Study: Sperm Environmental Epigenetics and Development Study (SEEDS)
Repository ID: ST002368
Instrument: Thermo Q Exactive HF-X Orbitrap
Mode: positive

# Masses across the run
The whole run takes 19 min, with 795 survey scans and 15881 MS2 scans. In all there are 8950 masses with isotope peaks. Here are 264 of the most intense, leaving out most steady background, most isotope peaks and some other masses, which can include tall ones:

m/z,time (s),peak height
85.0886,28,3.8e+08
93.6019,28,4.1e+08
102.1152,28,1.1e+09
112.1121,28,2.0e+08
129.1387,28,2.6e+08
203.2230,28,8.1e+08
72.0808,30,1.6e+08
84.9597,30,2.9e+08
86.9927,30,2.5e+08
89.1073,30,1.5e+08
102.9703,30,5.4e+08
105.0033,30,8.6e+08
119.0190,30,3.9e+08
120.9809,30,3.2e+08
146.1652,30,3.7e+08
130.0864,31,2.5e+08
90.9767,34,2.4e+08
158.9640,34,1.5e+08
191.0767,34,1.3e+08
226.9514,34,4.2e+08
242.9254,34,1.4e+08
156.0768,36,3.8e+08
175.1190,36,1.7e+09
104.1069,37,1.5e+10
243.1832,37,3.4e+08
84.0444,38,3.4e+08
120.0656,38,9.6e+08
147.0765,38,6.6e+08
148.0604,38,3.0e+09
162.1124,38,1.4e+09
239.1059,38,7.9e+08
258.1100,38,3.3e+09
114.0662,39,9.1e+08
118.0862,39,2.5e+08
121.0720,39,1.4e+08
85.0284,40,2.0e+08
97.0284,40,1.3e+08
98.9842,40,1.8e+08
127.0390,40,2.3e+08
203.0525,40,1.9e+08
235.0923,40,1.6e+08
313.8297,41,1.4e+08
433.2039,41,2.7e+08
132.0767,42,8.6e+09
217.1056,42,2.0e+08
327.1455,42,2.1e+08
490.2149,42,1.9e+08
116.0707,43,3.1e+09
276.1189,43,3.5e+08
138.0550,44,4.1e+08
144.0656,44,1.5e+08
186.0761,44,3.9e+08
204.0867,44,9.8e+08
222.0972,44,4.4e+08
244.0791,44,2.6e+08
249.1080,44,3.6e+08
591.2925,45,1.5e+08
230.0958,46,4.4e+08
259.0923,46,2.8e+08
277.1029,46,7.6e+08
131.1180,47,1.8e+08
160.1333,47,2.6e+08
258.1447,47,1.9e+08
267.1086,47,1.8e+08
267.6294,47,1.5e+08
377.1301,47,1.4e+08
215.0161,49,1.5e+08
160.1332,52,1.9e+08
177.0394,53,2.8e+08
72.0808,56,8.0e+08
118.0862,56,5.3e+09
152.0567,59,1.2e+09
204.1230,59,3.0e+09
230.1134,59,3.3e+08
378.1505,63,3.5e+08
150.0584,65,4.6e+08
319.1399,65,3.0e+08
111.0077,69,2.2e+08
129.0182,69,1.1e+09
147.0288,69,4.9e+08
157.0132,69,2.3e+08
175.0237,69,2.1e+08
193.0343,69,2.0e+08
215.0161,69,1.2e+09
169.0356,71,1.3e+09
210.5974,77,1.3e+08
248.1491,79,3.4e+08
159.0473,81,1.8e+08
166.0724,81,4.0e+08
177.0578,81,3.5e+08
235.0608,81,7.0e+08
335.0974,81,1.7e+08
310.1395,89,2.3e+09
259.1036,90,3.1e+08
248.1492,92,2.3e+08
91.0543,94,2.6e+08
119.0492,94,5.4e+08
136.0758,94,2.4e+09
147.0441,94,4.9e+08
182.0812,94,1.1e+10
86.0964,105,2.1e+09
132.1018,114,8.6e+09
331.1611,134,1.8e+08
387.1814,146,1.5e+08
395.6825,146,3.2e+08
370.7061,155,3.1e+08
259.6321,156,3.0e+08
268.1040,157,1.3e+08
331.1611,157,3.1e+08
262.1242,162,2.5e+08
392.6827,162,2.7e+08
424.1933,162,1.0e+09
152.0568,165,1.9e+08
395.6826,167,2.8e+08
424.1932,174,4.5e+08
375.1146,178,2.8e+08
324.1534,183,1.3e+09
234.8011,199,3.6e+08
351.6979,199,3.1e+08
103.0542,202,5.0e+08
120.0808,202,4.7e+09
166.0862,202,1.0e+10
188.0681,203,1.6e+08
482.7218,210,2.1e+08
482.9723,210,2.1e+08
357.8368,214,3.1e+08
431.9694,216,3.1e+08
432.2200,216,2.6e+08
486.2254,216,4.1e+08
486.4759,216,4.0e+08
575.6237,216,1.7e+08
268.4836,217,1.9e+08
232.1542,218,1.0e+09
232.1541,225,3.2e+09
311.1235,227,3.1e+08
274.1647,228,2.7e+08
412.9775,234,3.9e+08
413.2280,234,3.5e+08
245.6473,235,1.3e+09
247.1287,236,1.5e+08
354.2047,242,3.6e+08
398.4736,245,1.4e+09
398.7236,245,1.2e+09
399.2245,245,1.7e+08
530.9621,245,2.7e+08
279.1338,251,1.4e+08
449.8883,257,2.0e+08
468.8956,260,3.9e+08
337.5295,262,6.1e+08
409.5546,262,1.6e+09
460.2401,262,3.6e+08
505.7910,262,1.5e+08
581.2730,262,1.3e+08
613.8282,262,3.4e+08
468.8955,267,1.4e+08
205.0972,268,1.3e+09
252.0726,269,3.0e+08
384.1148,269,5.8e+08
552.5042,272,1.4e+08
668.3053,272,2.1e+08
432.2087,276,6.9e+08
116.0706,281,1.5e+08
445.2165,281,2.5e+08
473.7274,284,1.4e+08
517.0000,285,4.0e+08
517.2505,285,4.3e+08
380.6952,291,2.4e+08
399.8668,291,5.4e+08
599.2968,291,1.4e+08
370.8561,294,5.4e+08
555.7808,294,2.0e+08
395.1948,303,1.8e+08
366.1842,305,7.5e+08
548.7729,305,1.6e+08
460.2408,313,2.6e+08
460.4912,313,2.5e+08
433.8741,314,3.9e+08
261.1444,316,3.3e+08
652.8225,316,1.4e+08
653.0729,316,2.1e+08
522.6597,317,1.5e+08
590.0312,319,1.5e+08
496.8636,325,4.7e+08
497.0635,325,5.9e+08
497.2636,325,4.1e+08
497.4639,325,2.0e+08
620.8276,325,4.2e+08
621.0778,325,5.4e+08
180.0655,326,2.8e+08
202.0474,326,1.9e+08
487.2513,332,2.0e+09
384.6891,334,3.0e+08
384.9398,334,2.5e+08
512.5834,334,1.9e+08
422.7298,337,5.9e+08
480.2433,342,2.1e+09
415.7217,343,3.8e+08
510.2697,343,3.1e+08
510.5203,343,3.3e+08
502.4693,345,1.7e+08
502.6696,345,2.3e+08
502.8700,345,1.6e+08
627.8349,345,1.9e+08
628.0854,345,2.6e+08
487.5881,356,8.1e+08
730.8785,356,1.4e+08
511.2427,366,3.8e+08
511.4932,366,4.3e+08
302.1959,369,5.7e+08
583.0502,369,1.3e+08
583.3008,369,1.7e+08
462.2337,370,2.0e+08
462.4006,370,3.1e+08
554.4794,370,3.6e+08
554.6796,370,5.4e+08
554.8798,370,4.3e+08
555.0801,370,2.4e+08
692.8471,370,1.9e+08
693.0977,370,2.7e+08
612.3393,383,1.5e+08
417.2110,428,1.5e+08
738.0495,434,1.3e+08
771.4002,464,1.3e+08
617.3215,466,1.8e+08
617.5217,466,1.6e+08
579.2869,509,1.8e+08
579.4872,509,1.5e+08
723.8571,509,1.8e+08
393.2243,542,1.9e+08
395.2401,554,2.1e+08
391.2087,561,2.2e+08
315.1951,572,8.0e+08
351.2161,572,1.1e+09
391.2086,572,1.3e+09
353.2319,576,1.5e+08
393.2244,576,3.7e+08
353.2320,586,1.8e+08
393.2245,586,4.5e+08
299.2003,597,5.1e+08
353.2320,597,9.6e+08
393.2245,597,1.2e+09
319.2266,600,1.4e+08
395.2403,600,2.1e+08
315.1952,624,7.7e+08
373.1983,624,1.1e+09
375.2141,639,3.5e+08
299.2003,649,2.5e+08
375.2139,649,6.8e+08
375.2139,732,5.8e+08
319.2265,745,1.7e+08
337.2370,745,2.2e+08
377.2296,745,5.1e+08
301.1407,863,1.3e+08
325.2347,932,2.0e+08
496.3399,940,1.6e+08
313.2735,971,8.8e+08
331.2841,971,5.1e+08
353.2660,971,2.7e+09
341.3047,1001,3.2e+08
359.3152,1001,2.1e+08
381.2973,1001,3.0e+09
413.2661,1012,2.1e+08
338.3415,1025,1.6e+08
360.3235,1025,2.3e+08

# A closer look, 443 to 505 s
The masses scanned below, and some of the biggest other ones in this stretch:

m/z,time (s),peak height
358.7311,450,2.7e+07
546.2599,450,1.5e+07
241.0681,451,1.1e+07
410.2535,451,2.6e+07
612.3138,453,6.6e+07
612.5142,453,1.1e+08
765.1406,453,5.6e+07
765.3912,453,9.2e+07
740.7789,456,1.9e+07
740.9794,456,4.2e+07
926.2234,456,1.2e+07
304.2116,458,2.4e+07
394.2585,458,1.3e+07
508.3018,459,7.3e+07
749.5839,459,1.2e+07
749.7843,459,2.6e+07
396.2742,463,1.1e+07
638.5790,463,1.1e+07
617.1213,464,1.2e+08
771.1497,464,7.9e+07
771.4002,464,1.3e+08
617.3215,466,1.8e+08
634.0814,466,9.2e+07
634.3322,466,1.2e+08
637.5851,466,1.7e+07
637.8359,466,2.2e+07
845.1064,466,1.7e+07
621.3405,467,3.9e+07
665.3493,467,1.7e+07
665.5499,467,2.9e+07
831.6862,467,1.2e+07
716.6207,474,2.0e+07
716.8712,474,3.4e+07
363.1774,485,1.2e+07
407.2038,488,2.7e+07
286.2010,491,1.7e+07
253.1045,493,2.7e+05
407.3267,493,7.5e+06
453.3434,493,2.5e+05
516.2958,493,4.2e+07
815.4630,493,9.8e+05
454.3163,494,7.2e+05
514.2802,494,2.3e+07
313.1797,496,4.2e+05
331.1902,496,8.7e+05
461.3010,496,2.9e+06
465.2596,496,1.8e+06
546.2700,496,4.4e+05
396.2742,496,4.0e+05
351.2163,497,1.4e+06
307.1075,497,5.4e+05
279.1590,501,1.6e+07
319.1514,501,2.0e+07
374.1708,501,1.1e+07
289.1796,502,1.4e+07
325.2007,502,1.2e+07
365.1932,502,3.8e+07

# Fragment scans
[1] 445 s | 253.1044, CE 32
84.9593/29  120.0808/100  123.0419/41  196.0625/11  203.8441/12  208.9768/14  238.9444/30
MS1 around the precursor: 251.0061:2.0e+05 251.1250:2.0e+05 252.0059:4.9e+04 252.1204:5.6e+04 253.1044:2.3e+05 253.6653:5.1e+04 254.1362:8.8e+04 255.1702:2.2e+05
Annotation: Reads as inorganic or metal-containing ion. This scan alone may not settle the call.

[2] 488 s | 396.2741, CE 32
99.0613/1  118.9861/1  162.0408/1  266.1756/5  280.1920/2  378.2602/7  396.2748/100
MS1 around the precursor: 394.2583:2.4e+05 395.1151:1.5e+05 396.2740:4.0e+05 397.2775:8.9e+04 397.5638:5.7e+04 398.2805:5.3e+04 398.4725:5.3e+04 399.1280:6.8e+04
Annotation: Composition C22H38NO5+; not identified further. This scan alone may not settle the call.

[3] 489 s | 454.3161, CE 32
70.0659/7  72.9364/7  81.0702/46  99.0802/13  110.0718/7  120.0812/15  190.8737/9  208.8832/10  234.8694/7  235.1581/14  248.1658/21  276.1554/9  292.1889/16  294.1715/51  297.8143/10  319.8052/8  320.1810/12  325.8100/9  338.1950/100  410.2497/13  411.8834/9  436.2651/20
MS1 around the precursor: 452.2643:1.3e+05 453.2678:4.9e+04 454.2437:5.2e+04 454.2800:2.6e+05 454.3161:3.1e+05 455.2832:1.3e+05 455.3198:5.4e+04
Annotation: Best ion formula, uncertain: C25H44NO6+. This scan alone may not settle the call.

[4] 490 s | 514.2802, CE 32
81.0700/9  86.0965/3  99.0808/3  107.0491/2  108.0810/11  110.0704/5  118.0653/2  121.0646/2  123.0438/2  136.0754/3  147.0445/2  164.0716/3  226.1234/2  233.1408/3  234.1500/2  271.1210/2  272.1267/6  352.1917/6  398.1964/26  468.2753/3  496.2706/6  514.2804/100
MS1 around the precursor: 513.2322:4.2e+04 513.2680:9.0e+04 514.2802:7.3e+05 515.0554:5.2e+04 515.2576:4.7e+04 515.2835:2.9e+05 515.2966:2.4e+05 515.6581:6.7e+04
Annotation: Best ion formula, uncertain: C29H40NO7+.
Annotated peaks:
- 514.2804: C29H40NO7+ (precursor)
- 496.2706: C29H38NO6+ (H2O lost)
- 468.2753: C28H38NO5+ (CH2O2 lost)
- 398.1964: C23H28NO5+
- 352.1917: C22H26NO3+
- 234.1500: C14H20NO2+
- 233.1408: C14H19NO2+•
- 226.1234: C15H16NO+
- 164.0716: C9H10NO2+
- 147.0445: C9H7O2+
- 136.0754: C8H10NO+
- 123.0438: C7H7O2+
- 121.0646: C8H9O+
- 118.0653: C8H8N+
- 108.0810: C7H10N+
- 107.0491: C7H7O+
- 99.0808: C6H11O+
- 86.0965: C5H12N+
- 81.0700: C6H9+

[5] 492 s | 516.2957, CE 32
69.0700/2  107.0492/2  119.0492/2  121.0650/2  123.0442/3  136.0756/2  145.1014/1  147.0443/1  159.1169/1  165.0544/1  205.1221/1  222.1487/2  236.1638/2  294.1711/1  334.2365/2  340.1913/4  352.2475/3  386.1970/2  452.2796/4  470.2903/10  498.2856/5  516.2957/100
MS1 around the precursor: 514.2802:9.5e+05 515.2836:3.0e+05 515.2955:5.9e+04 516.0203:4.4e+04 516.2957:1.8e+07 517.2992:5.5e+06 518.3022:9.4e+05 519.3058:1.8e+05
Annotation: C29H42NO7+; most likely C29H41NO7 as [M+H]+. No structure assigned.
Annotated peaks:
- 516.2957: C29H42NO7+ (precursor)
- 498.2856: C29H40NO6+ (H2O lost)
- 470.2903: C28H40NO5+ (CH2O2 lost)
- 452.2796: C28H38NO4+ (CH2O2 + H2O lost)
- 386.1970: C22H28NO5+
- 352.2475: C20H34NO4+
- 340.1913: C21H26NO3+
- 294.1711: C16H24NO4+
- 236.1638: C14H22NO2+
- 222.1487: C13H20NO2+
- 205.1221: C13H17O2+
- 165.0544: C9H9O3+
- 159.1169: C12H15+
- 147.0443: C9H7O2+
- 145.1014: C11H13+
- 136.0756: C8H10NO+
- 123.0442: C7H7O2+
- 121.0650: C8H9O+
- 119.0492: C8H7O+
- 107.0492: C7H7O+
- 69.0700: C5H9+

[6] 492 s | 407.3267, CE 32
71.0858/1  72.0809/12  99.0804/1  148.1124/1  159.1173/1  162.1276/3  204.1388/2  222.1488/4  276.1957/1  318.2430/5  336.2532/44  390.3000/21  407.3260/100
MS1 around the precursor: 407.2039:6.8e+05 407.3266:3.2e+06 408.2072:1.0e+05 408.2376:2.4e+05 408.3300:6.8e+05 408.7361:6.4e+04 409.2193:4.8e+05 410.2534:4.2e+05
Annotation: Composition C24H43N2O3+; not identified further.
Annotated peaks:
- 407.3260: C24H43N2O3+ (precursor)
- 390.3000: C24H40NO3+ (NH3 lost)
- 336.2532: C20H34NO3+ (C4H9N lost)
- 318.2430: C20H32NO2+ (C4H11NO lost)
- 222.1488: C13H20NO2+
- 204.1388: C13H18NO+
- 162.1276: C11H16N+
- 72.0809: C4H10N+

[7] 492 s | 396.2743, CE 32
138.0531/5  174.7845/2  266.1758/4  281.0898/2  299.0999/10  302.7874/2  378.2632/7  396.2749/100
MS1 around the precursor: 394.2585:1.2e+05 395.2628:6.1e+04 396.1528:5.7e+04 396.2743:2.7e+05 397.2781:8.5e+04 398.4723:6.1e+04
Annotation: Composition C22H38NO5+; not identified further. This scan alone may not settle the call.
Annotated peaks:
- 396.2749: C22H38NO5+ (precursor)
- 378.2632: C22H36NO4+ (H2O lost)
- 266.1758: C15H24NO3+

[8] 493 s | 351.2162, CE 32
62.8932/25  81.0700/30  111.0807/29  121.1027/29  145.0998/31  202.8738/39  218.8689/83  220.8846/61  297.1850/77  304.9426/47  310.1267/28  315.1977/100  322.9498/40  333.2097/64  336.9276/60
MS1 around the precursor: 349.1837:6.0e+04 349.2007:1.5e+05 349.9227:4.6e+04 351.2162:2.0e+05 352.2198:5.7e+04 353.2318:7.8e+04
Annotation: Composition C20H31O5+; not identified further. This scan alone may not settle the call.

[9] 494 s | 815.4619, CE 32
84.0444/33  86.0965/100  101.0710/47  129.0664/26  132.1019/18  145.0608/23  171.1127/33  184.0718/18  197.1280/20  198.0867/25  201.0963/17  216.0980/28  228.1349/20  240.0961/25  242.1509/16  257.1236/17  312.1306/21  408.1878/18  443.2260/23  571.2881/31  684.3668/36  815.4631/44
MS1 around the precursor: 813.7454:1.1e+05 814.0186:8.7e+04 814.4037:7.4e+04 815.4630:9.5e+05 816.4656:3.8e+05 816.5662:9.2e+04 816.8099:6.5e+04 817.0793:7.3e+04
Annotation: C35H63N10O12+; most likely C35H62N10O12 as [M+H]+. No structure assigned.
Annotated peaks:
- 815.4631: C35H63N10O12+ (precursor)
- 684.3668: C29H50N9O10+
- 571.2881: C27H43N2O11+
- 242.1509: C11H20N3O3+
- 228.1349: C10H18N3O3+
- 216.0980: C8H14N3O4+
- 198.0867: C8H12N3O3+
- 197.1280: C10H17N2O2+
- 184.0718: C7H10N3O3+
- 171.1127: C8H15N2O2+
- 145.0608: C5H9N2O3+
- 132.1019: C6H14NO2+
- 129.0664: C5H9N2O2+
- 101.0710: C4H9N2O+
- 86.0965: C5H12N+
- 84.0444: C4H6NO+

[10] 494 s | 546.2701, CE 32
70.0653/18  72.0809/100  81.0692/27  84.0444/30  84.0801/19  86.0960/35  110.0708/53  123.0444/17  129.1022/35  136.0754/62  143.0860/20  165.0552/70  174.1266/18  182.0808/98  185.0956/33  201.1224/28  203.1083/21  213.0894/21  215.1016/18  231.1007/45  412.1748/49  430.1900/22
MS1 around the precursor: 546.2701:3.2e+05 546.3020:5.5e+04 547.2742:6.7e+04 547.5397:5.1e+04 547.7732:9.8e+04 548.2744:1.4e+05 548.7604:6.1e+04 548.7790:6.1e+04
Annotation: By mass alone: 143.0860 C11H11+, 136.0754 C8H10NO+, 129.1022 C6H13N2O+, 123.0444 C7H7O2+, 110.0708 C5H8N3+, 86.0960 C5H12N+, 84.0444 C4H6NO+, 72.0809 C4H10N+, 70.0653 C4H8N+. Commonly read as 136.0754 (tyrosine immonium), 110.0708 (histidine immonium), 86.0960 (leucine or isoleucine immonium), though other structures fit.

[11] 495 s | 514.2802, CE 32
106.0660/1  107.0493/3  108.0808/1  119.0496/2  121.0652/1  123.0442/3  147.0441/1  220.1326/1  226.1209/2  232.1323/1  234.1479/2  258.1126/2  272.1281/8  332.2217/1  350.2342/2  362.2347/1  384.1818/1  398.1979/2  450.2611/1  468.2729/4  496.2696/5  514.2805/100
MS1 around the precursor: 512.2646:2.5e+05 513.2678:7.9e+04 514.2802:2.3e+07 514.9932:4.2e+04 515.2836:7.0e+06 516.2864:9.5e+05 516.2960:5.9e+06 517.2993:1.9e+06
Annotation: Composition C29H40NO7+; not identified further.
Annotated peaks:
- 514.2805: C29H40NO7+ (precursor)
- 496.2696: C29H38NO6+ (H2O lost)
- 450.2611: C25H38O7+•
- 398.1979: C23H28NO5+
- 384.1818: C22H26NO5+
- 332.2217: C20H30NO3+
- 272.1281: C16H18NO3+
- 258.1126: C15H16NO3+
- 226.1209: C12H18O4+•
- 220.1326: C13H18NO2+
- 147.0441: C9H7O2+
- 123.0442: C7H7O2+
- 121.0652: C8H9O+
- 119.0496: C8H7O+
- 108.0808: C7H10N+
- 107.0493: C7H7O+
- 106.0660: C7H8N+

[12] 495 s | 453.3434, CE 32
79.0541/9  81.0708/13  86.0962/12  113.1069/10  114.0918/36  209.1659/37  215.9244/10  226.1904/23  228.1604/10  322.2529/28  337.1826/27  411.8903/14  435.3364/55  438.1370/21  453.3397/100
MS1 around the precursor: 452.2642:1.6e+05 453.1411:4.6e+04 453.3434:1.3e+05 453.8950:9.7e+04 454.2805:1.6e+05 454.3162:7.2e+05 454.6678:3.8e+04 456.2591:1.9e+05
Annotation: By mass alone: 114.0918 C6H12NO+, 113.1069 C6H13N2+, 86.0962 C5H12N+, 79.0541 C6H7+. Commonly read as 86.0962 (leucine or isoleucine immonium), though other structures fit. The spectrum may be mixed.

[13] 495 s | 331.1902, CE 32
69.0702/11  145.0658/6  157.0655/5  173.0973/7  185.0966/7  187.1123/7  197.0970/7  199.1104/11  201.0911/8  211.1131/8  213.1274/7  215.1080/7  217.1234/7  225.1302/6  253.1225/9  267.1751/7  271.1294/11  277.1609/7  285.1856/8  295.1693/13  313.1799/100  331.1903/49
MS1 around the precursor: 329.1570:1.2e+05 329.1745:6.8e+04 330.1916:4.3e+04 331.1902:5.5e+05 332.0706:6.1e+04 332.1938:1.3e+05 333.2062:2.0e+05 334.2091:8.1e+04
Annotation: Composition C20H27O4+; not identified further.
Annotated peaks:
- 331.1903: C20H27O4+ (precursor)
- 313.1799: C20H25O3+ (H2O lost)
- 295.1693: C20H23O2+ (2 H2O lost)
- 285.1856: C19H25O2+ (CH2O2 lost)
- 267.1751: C19H23O+ (CH2O2 + H2O lost)
- 253.1225: C17H17O2+
- 217.1234: C14H17O2+
- 213.1274: C15H17O+
- 201.0911: C13H13O2+
- 197.0970: C14H13O+
- 187.1123: C13H15O+
- 185.0966: C13H13O+
- 157.0655: C11H9O+
- 145.0658: C10H9O+
- 69.0702: C5H9+

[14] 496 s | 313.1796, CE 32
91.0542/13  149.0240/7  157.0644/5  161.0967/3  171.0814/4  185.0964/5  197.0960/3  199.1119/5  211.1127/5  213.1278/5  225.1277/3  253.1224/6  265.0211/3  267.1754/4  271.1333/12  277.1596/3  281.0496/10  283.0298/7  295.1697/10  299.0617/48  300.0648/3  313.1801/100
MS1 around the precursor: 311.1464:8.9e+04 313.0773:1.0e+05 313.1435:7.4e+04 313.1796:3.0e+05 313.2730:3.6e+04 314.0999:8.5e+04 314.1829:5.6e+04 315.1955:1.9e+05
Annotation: Elutes with scan 13, which has this ion among its fragments, so it may be a piece formed before the scan. From this scan alone: Neutral losses: H2O to 295.1697, C3H6 to 271.1333. By mass alone: 91.0542 C7H7+. Commonly read as 91.0542 (benzyl or tropylium), though other structures fit.

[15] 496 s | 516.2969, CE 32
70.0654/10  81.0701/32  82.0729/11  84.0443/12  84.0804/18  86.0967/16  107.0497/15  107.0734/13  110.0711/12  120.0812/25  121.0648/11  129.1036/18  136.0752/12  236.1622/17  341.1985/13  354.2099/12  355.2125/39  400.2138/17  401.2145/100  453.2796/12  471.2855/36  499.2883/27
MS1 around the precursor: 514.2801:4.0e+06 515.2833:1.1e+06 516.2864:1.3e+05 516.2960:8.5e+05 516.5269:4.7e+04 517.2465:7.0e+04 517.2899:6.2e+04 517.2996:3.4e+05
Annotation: Composition C29H42NO7+; not identified further. This scan alone may not settle the call.

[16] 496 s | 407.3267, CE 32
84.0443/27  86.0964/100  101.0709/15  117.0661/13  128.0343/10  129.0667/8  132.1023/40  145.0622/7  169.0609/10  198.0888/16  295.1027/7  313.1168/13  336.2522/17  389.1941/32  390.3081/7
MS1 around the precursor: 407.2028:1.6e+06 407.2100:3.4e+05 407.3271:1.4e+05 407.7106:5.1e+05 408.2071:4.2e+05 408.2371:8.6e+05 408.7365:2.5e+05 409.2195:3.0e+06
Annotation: Best ion formula, uncertain: C24H43N2O3+. The spectrum may be mixed.
Annotated peaks:
- 169.0609: C7H9N2O3+
- 132.1023: C6H14NO2+
- 129.0667: C5H9N2O2+
- 128.0343: C5H6NO3+
- 117.0661: C4H9N2O2+
- 101.0709: C4H9N2O+
- 86.0964: C5H12N+
- 84.0443: C4H6NO+

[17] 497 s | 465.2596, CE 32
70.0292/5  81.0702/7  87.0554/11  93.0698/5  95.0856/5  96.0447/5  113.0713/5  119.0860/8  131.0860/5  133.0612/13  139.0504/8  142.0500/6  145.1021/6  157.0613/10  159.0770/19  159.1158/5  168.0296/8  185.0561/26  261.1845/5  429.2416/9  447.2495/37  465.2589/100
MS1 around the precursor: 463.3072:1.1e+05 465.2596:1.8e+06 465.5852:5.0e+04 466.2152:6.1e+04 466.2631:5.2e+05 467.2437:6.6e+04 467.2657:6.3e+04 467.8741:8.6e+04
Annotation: Best ion formula, uncertain: C24H37N2O7+.
Annotated peaks:
- 465.2589: C24H37N2O7+ (precursor)
- 447.2495: C24H35N2O6+ (H2O lost)
- 261.1845: C17H25O2+
- 185.0561: C7H9N2O4+
- 168.0296: C7H6NO4+
- 159.0770: C6H11N2O3+
- 157.0613: C6H9N2O3+
- 145.1021: C11H13+
- 142.0500: C6H8NO3+
- 139.0504: C6H7N2O2+
- 133.0612: C4H9N2O3+
- 131.0860: C10H11+
- 119.0860: C9H11+
- 113.0713: C5H9N2O+
- 96.0447: C5H6NO+
- 95.0856: C7H11+
- 93.0698: C7H9+
- 87.0554: C3H7N2O+
- 81.0702: C6H9+
- 70.0292: C3H4NO+

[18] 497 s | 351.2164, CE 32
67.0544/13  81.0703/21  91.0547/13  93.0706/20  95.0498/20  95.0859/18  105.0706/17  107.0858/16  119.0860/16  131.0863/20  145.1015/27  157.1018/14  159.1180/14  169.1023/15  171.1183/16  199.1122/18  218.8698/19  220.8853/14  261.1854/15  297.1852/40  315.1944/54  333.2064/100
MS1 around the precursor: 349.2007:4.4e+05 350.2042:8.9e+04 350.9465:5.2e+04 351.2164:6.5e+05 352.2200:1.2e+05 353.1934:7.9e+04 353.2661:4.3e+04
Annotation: Neutral losses: H2O to 333.2064, 2 H2O to 315.1944, 3 H2O to 297.1852. By mass alone: 157.1018 C12H13+, 145.1015 C11H13+, 119.0860 C9H11+, 107.0858 C8H11+, 95.0859 C7H11+, 95.0498 C6H7O+, 91.0547 C7H7+, 81.0703 C6H9+, 67.0544 C5H7+.

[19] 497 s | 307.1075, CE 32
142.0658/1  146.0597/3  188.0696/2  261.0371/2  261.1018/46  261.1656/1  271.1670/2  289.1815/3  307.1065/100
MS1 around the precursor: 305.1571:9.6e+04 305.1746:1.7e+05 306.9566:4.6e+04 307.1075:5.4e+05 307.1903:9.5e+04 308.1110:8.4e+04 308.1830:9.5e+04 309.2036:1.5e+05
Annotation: C18H15N2O3+; most likely C18H14N2O3 as [M+H]+. No structure assigned.
Annotated peaks:
- 307.1065: C18H15N2O3+ (precursor)
- 261.1018: C17H13N2O+ (CH2O2 lost)
- 146.0597: C9H8NO+

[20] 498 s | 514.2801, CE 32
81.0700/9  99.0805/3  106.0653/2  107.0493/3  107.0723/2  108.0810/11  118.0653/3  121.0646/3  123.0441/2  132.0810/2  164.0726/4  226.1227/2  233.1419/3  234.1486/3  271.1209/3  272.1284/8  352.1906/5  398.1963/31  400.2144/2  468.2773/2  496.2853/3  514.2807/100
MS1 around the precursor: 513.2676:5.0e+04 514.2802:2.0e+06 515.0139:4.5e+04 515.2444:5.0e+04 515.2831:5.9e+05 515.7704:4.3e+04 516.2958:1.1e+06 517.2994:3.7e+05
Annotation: Best ion formula, uncertain: C29H40NO7+.
Annotated peaks:
- 514.2807: C29H40NO7+ (precursor)
- 398.1963: C23H28NO5+
- 352.1906: C22H26NO3+
- 272.1284: C16H18NO3+
- 271.1209: C16H17NO3+•
- 234.1486: C14H20NO2+
- 226.1227: C15H16NO+
- 132.0810: C9H10N+
- 123.0441: C7H7O2+
- 121.0646: C8H9O+
- 118.0653: C8H8N+
- 108.0810: C7H10N+
- 107.0493: C7H7O+
- 106.0653: C7H8N+
- 99.0805: C6H11O+
- 81.0700: C6H9+

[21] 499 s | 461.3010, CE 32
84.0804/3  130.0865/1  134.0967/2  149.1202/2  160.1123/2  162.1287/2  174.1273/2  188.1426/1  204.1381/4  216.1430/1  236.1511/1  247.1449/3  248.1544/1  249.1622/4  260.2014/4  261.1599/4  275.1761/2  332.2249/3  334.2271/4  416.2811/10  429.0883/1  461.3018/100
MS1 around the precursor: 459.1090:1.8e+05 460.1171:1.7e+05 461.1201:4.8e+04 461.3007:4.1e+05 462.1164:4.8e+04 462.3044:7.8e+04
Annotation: Best ion formula, uncertain: C26H41N2O5+.
Annotated peaks:
- 461.3018: C26H41N2O5+ (precursor)
- 416.2811: C25H38NO4+ (CH3NO lost)
- 332.2249: C23H28N2+•
- 275.1761: C16H23N2O2+
- 261.1599: C15H21N2O2+
- 260.2014: C17H26NO+
- 247.1449: C14H19N2O2+
- 236.1511: C13H20N2O2+•
- 204.1381: C13H18NO+
- 188.1426: C13H18N+
- 174.1273: C12H16N+
- 162.1287: C11H16N+
- 160.1123: C11H14N+
- 149.1202: C10H15N+•
- 134.0967: C9H12N+
- 130.0865: C6H12NO2+
- 84.0804: C5H10N+

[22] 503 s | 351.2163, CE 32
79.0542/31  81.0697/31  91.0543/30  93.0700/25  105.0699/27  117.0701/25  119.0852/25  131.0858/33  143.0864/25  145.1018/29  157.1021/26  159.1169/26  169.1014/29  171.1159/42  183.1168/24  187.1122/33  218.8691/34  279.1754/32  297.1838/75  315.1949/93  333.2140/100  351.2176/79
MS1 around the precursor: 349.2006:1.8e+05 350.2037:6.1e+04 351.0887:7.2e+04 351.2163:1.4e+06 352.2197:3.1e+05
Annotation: Composition C20H31O5+; not identified further.
Annotated peaks:
- 351.2176: C20H31O5+ (precursor)
- 315.1949: C20H27O3+ (2 H2O lost)
- 279.1754: C20H23O+
- 187.1122: C13H15O+
- 183.1168: C14H15+
- 169.1014: C13H13+
- 159.1169: C12H15+
- 157.1021: C12H13+
- 145.1018: C11H13+
- 143.0864: C11H11+
- 131.0858: C10H11+
- 119.0852: C9H11+
- 117.0701: C9H9+
- 105.0699: C8H9+
- 93.0700: C7H9+
- 91.0543: C7H7+
- 81.0697: C6H9+
- 79.0542: C6H7+

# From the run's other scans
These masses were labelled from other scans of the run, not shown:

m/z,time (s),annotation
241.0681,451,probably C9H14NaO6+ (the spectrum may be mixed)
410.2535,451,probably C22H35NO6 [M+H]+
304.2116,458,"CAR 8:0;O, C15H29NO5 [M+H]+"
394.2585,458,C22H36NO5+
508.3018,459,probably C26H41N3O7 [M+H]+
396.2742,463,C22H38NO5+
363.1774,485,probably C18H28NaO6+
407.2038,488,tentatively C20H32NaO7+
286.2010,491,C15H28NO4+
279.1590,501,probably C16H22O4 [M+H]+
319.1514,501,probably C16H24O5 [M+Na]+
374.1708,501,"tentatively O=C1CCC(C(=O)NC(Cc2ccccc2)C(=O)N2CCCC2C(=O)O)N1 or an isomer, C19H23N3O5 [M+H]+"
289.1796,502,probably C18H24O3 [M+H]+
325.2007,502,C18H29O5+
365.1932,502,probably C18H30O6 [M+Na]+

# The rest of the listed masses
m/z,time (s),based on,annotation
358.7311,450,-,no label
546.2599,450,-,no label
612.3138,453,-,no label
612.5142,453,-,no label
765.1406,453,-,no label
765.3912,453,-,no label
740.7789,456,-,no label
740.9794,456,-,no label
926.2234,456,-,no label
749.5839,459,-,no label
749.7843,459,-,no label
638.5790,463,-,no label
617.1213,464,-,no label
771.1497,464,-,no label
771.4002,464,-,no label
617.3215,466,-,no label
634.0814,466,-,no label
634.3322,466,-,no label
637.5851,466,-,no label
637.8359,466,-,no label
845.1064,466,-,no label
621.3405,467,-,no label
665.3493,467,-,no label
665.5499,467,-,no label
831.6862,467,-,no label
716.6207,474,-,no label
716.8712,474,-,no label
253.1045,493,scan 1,probably an inorganic or metal-containing ion
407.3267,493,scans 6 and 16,C24H43N2O3+
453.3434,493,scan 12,no label
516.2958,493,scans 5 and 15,probably C29H41NO7 [M+H]+
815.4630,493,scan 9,probably C35H62N10O12 [M+H]+
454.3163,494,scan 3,tentatively C25H44NO6+
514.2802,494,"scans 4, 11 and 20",tentatively C29H40NO7+
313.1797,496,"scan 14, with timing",probably an in-source fragment of the molecule that gives 331.1902 (C20H27O4+)
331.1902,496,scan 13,C20H27O4+
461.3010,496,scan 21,tentatively C26H41N2O5+
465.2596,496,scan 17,tentatively C24H37N2O7+
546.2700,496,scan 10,no label
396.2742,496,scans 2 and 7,probably C22H38NO5+
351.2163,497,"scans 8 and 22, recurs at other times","probably C20H31O5+ (perhaps background, or a peak's tail)"
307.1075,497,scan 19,probably C18H14N2O3 [M+H]+